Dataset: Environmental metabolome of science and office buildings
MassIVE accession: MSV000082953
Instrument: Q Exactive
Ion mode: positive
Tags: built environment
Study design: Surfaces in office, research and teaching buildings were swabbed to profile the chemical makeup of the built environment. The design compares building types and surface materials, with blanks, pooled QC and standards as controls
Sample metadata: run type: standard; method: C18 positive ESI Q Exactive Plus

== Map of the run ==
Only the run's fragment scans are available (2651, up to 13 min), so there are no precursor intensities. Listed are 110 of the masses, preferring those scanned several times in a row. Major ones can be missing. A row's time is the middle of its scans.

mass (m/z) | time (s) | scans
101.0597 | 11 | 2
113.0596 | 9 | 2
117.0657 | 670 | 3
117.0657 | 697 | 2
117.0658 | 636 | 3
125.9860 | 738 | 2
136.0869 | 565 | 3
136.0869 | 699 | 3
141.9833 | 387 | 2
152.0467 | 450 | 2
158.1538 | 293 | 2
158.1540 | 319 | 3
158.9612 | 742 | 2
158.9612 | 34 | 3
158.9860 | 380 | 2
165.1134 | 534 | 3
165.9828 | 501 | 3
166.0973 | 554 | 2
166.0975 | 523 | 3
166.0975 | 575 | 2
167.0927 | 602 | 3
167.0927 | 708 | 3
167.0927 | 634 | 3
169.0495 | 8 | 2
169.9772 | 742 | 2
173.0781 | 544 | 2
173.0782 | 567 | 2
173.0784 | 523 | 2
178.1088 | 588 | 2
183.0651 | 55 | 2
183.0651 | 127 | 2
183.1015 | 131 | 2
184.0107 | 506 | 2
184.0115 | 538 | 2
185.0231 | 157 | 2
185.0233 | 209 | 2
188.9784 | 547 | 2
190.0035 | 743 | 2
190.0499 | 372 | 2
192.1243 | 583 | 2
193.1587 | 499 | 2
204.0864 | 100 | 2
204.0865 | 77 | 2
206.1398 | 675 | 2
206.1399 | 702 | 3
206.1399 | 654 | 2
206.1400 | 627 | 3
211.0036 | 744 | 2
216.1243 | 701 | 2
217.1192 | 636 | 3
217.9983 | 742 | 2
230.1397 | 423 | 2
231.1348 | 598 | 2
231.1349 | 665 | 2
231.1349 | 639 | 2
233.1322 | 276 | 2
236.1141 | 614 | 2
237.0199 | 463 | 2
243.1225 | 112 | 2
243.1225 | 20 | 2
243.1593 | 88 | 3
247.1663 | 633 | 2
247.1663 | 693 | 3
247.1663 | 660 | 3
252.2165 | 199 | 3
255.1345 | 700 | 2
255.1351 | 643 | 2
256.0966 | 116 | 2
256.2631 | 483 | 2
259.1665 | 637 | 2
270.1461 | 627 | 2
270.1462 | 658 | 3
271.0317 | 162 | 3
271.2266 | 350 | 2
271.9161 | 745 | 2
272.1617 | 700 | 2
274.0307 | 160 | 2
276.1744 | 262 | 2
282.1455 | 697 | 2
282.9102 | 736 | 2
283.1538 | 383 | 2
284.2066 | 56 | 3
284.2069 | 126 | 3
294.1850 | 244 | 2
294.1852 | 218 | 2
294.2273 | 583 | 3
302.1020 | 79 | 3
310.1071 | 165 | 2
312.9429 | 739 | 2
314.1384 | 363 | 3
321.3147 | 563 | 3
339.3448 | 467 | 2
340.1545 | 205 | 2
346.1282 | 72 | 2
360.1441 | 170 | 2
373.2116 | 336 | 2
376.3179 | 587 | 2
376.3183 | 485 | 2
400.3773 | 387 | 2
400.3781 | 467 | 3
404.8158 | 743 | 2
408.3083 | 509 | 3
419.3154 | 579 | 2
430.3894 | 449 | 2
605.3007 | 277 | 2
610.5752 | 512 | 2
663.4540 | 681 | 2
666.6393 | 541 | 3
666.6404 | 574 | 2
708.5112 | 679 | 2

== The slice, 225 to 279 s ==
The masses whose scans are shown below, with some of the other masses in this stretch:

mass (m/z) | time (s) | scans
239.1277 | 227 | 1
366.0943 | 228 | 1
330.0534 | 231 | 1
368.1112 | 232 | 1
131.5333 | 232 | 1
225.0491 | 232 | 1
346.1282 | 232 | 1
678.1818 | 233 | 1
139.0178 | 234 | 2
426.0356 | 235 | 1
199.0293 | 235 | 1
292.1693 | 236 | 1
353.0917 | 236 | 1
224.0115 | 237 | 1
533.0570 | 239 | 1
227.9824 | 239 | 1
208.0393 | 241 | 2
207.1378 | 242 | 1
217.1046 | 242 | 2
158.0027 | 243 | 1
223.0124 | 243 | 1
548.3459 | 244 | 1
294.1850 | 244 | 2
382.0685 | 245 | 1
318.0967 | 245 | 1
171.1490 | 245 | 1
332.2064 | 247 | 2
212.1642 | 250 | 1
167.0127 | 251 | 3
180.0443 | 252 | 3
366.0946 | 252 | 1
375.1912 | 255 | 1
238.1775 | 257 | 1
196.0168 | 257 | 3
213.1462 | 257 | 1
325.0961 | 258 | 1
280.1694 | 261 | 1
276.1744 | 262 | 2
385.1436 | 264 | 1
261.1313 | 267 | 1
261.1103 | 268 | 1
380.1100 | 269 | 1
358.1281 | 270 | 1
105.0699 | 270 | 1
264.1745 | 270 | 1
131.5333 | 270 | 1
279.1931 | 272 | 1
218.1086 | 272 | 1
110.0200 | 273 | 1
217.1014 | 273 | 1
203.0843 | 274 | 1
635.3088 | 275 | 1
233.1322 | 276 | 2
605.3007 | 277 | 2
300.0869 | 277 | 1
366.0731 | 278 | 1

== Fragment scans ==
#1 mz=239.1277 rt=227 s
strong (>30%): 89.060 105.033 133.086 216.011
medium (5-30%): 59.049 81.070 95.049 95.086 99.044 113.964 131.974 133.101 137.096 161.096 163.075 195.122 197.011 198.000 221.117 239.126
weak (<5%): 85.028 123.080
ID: C13H19O4+; most likely C13H18O4 as [M+H]+. No structure assigned.
Fragment ions:
  239.126 = precursor
  221.117 = C13H17O3+ loss of H2O
  163.075 = C10H11O2+ loss of C3H8O2
  161.096 = C11H13O+ loss of C2H6O3
  137.096 = C9H13O+
  133.101 = C10H13+
  133.086 = C6H13O3+
  123.080 = C8H11O+
  105.033 = C7H5O+
  99.044 = C5H7O2+
  95.086 = C7H11+
  95.049 = C6H7O+
  89.060 = C4H9O2+
  85.028 = C4H5O2+
  81.070 = C6H9+
  59.049 = C3H7O+

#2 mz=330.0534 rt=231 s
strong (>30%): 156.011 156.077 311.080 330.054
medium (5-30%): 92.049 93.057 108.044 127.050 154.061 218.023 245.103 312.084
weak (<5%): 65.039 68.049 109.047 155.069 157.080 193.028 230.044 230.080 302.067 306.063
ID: By mass alone: 127.050 C5H7N2O2+, 108.044 C6H6NO+, 92.049 C6H6N+.

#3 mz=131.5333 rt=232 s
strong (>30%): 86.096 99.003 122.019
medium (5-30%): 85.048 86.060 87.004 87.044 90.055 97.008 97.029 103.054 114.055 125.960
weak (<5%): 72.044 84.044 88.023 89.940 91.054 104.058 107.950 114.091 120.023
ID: Unknown.

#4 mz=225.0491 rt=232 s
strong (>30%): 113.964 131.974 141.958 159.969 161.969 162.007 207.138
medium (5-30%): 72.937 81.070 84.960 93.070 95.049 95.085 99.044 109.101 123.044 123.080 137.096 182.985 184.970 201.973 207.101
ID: By mass alone: 123.044 C7H7O2+, 99.044 C5H7O2+, 95.049 C6H7O+.

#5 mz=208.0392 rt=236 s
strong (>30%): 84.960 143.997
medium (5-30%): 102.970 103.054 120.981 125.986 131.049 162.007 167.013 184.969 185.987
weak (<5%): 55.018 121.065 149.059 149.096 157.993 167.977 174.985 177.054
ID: Likely calcium adduct ion: CaC7H10N3O2+.

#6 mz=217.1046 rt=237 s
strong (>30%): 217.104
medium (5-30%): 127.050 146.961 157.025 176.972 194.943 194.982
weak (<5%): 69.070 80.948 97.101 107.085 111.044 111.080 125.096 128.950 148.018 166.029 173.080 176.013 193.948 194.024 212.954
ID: Best ion formula, uncertain: C8H18NaO5+. This spectrum alone may not be enough to confirm it.

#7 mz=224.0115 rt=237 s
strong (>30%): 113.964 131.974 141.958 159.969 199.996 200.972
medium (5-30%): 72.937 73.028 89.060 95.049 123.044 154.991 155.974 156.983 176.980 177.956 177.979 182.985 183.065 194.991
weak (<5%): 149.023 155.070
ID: Reads as inorganic or metal-containing ion.

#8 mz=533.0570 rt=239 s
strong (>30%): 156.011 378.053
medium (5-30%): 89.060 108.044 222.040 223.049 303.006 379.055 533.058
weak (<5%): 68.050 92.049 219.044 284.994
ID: By mass alone: 108.044 C6H6NO+, 89.060 C4H9O2+.

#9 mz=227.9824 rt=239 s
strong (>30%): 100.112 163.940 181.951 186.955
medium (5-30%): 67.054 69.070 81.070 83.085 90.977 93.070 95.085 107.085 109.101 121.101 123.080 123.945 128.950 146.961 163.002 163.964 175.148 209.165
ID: Likely iron adduct ion: FeC6H8N2O4+.

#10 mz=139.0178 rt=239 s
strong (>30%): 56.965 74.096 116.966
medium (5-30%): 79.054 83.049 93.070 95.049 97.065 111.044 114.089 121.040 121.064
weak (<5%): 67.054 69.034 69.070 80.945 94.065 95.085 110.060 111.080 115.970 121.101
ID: Unassigned.

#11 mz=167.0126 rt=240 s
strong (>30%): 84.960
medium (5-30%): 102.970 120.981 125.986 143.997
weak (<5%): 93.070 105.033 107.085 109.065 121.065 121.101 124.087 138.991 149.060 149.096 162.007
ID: Reads as inorganic or metal-containing ion.

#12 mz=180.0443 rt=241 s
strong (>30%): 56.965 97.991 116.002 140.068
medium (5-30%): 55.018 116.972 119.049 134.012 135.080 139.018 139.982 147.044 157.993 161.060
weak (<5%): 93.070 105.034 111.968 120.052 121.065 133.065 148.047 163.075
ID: By mass alone: 55.018 C3H3O+.

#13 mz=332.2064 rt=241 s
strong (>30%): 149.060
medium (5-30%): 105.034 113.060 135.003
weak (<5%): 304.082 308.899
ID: Best ion formula, uncertain: C16H30NO6+. This scan alone may not settle the call.
Fragment ions:
  149.060 = C9H9O2+
  113.060 = C6H9O2+
  105.034 = C7H5O+

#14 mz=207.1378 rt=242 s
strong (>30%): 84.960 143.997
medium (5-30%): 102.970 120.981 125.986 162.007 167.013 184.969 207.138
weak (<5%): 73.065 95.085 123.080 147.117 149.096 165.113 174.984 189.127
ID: The ion is C13H19O2+. This scan alone may not settle the call. Some main peaks are unassigned, so the spectrum may be mixed.

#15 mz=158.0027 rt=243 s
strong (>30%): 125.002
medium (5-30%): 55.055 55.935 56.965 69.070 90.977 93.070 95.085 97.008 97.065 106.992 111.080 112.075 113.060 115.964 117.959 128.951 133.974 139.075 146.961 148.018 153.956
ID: Unassigned.

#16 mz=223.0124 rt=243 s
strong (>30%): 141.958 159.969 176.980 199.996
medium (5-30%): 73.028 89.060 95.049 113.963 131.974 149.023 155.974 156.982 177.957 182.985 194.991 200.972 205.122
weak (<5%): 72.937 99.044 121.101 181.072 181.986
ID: Reads as inorganic or metal-containing ion.

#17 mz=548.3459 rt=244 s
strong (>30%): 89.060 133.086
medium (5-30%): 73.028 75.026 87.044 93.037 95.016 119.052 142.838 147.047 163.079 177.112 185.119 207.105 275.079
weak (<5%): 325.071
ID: By mass alone: 133.086 C6H13O3+, 89.060 C4H9O2+, 87.044 C4H7O2+, 73.028 C3H5O2+. Possible markers: 133.086 (polyethylene glycol unit), 89.060 (polyethylene glycol unit).

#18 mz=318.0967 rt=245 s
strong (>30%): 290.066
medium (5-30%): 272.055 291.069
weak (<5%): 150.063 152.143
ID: C16H16NO6+; most likely C16H15NO6 as [M+H]+. No structure assigned.
Fragment ions:
  290.066 = C14H12NO6+ loss of C2H4
  272.055 = C14H10NO5+ loss of C2H6O

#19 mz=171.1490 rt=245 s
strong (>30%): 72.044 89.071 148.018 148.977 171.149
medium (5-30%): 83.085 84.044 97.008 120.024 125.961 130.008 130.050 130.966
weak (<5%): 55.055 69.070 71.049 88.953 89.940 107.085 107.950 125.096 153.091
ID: Tentatively 3-Cyclohexyl-1,1-dimethylurea, CN(C)C(=O)NC1CCCCC1 or a related isomer (C9H18N2O, [M+H]+).

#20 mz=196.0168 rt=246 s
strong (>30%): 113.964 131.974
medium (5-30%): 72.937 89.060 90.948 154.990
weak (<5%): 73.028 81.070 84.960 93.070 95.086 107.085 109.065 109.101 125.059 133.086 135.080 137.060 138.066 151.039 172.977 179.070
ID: Likely iron adduct ion: FeC6H10N3O+.

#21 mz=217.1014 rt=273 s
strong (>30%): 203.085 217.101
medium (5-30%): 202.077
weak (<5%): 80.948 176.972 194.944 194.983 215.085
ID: Ranked ion formulas (unconfirmed): C17H13+ 0.89.

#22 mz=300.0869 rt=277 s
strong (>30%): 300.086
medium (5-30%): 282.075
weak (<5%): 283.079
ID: Best ion formula, uncertain: C16H14NO5+.
Fragment ions:
  300.086 = precursor
  282.075 = C16H12NO4+ loss of H2O

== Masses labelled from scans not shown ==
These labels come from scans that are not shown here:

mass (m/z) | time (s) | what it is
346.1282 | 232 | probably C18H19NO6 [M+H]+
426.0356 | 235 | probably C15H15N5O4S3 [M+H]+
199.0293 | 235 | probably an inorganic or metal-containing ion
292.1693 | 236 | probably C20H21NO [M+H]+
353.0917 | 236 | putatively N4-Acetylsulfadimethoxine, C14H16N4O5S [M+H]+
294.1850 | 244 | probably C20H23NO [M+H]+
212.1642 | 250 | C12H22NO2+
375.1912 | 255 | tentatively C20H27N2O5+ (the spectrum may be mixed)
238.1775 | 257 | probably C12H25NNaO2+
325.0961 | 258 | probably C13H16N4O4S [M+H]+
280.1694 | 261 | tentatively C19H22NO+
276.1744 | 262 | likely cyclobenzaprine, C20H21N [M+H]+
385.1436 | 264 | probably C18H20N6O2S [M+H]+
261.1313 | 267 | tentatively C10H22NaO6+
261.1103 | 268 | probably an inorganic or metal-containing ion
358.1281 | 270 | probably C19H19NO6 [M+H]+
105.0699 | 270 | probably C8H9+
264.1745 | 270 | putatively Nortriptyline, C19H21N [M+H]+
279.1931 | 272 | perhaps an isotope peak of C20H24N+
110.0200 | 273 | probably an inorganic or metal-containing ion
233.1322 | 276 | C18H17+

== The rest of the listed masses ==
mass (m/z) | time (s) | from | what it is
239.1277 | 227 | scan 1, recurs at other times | probably C13H18O4 [M+H]+ (perhaps background, or a peak's tail)
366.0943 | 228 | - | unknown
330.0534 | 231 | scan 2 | unknown
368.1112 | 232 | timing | probably [M+Na]+ of the molecule that gives 346.1282 (C18H19NO6)
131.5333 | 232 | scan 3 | unknown
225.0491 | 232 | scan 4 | unknown
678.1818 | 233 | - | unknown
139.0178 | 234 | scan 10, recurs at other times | unknown (perhaps background, or a peak's tail)
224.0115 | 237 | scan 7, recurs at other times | probably an inorganic or metal-containing ion (perhaps background, or a peak's tail)
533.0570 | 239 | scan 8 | unknown
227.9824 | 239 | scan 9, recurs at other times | probably an iron adduct ion (perhaps background, or a peak's tail)
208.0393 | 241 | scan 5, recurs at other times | probably a calcium adduct ion (perhaps background, or a peak's tail)
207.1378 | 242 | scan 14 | probably C13H19O2+ (the spectrum may be mixed)
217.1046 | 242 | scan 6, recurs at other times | tentatively C8H18NaO5+ (perhaps background, or a peak's tail)
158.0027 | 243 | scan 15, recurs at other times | unknown (perhaps background, or a peak's tail)
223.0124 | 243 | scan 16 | probably an inorganic or metal-containing ion
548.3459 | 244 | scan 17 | unknown
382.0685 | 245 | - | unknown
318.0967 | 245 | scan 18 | probably C16H15NO6 [M+H]+
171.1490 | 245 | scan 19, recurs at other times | tentatively 3-Cyclohexyl-1,1-dimethylurea or an isomer, C9H18N2O [M+H]+ (perhaps background, or a peak's tail)
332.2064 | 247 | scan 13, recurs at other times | tentatively C16H30NO6+ (perhaps background, or a peak's tail)
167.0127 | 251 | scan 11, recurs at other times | probably an inorganic or metal-containing ion (perhaps background, or a peak's tail)
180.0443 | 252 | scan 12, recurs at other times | unknown (perhaps background, or a peak's tail)
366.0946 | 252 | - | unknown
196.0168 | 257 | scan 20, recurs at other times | probably an iron adduct ion (perhaps background, or a peak's tail)
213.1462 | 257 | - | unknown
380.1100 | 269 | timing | probably [M+Na]+ of the molecule that gives 358.1281 (C19H19NO6)
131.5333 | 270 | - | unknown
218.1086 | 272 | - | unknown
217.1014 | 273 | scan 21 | unknown
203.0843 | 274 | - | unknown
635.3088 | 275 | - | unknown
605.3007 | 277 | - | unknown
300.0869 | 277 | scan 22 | tentatively C16H14NO5+
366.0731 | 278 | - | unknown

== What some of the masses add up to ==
- At 232 s, 2 masses probably come from one molecule, C18H19NO6: 346.1282 [M+H]+ and 368.1112 [M+Na]+.
- At 270 s, 2 masses probably come from one molecule, C19H19NO6: 358.1281 [M+H]+ and 380.1100 [M+Na]+.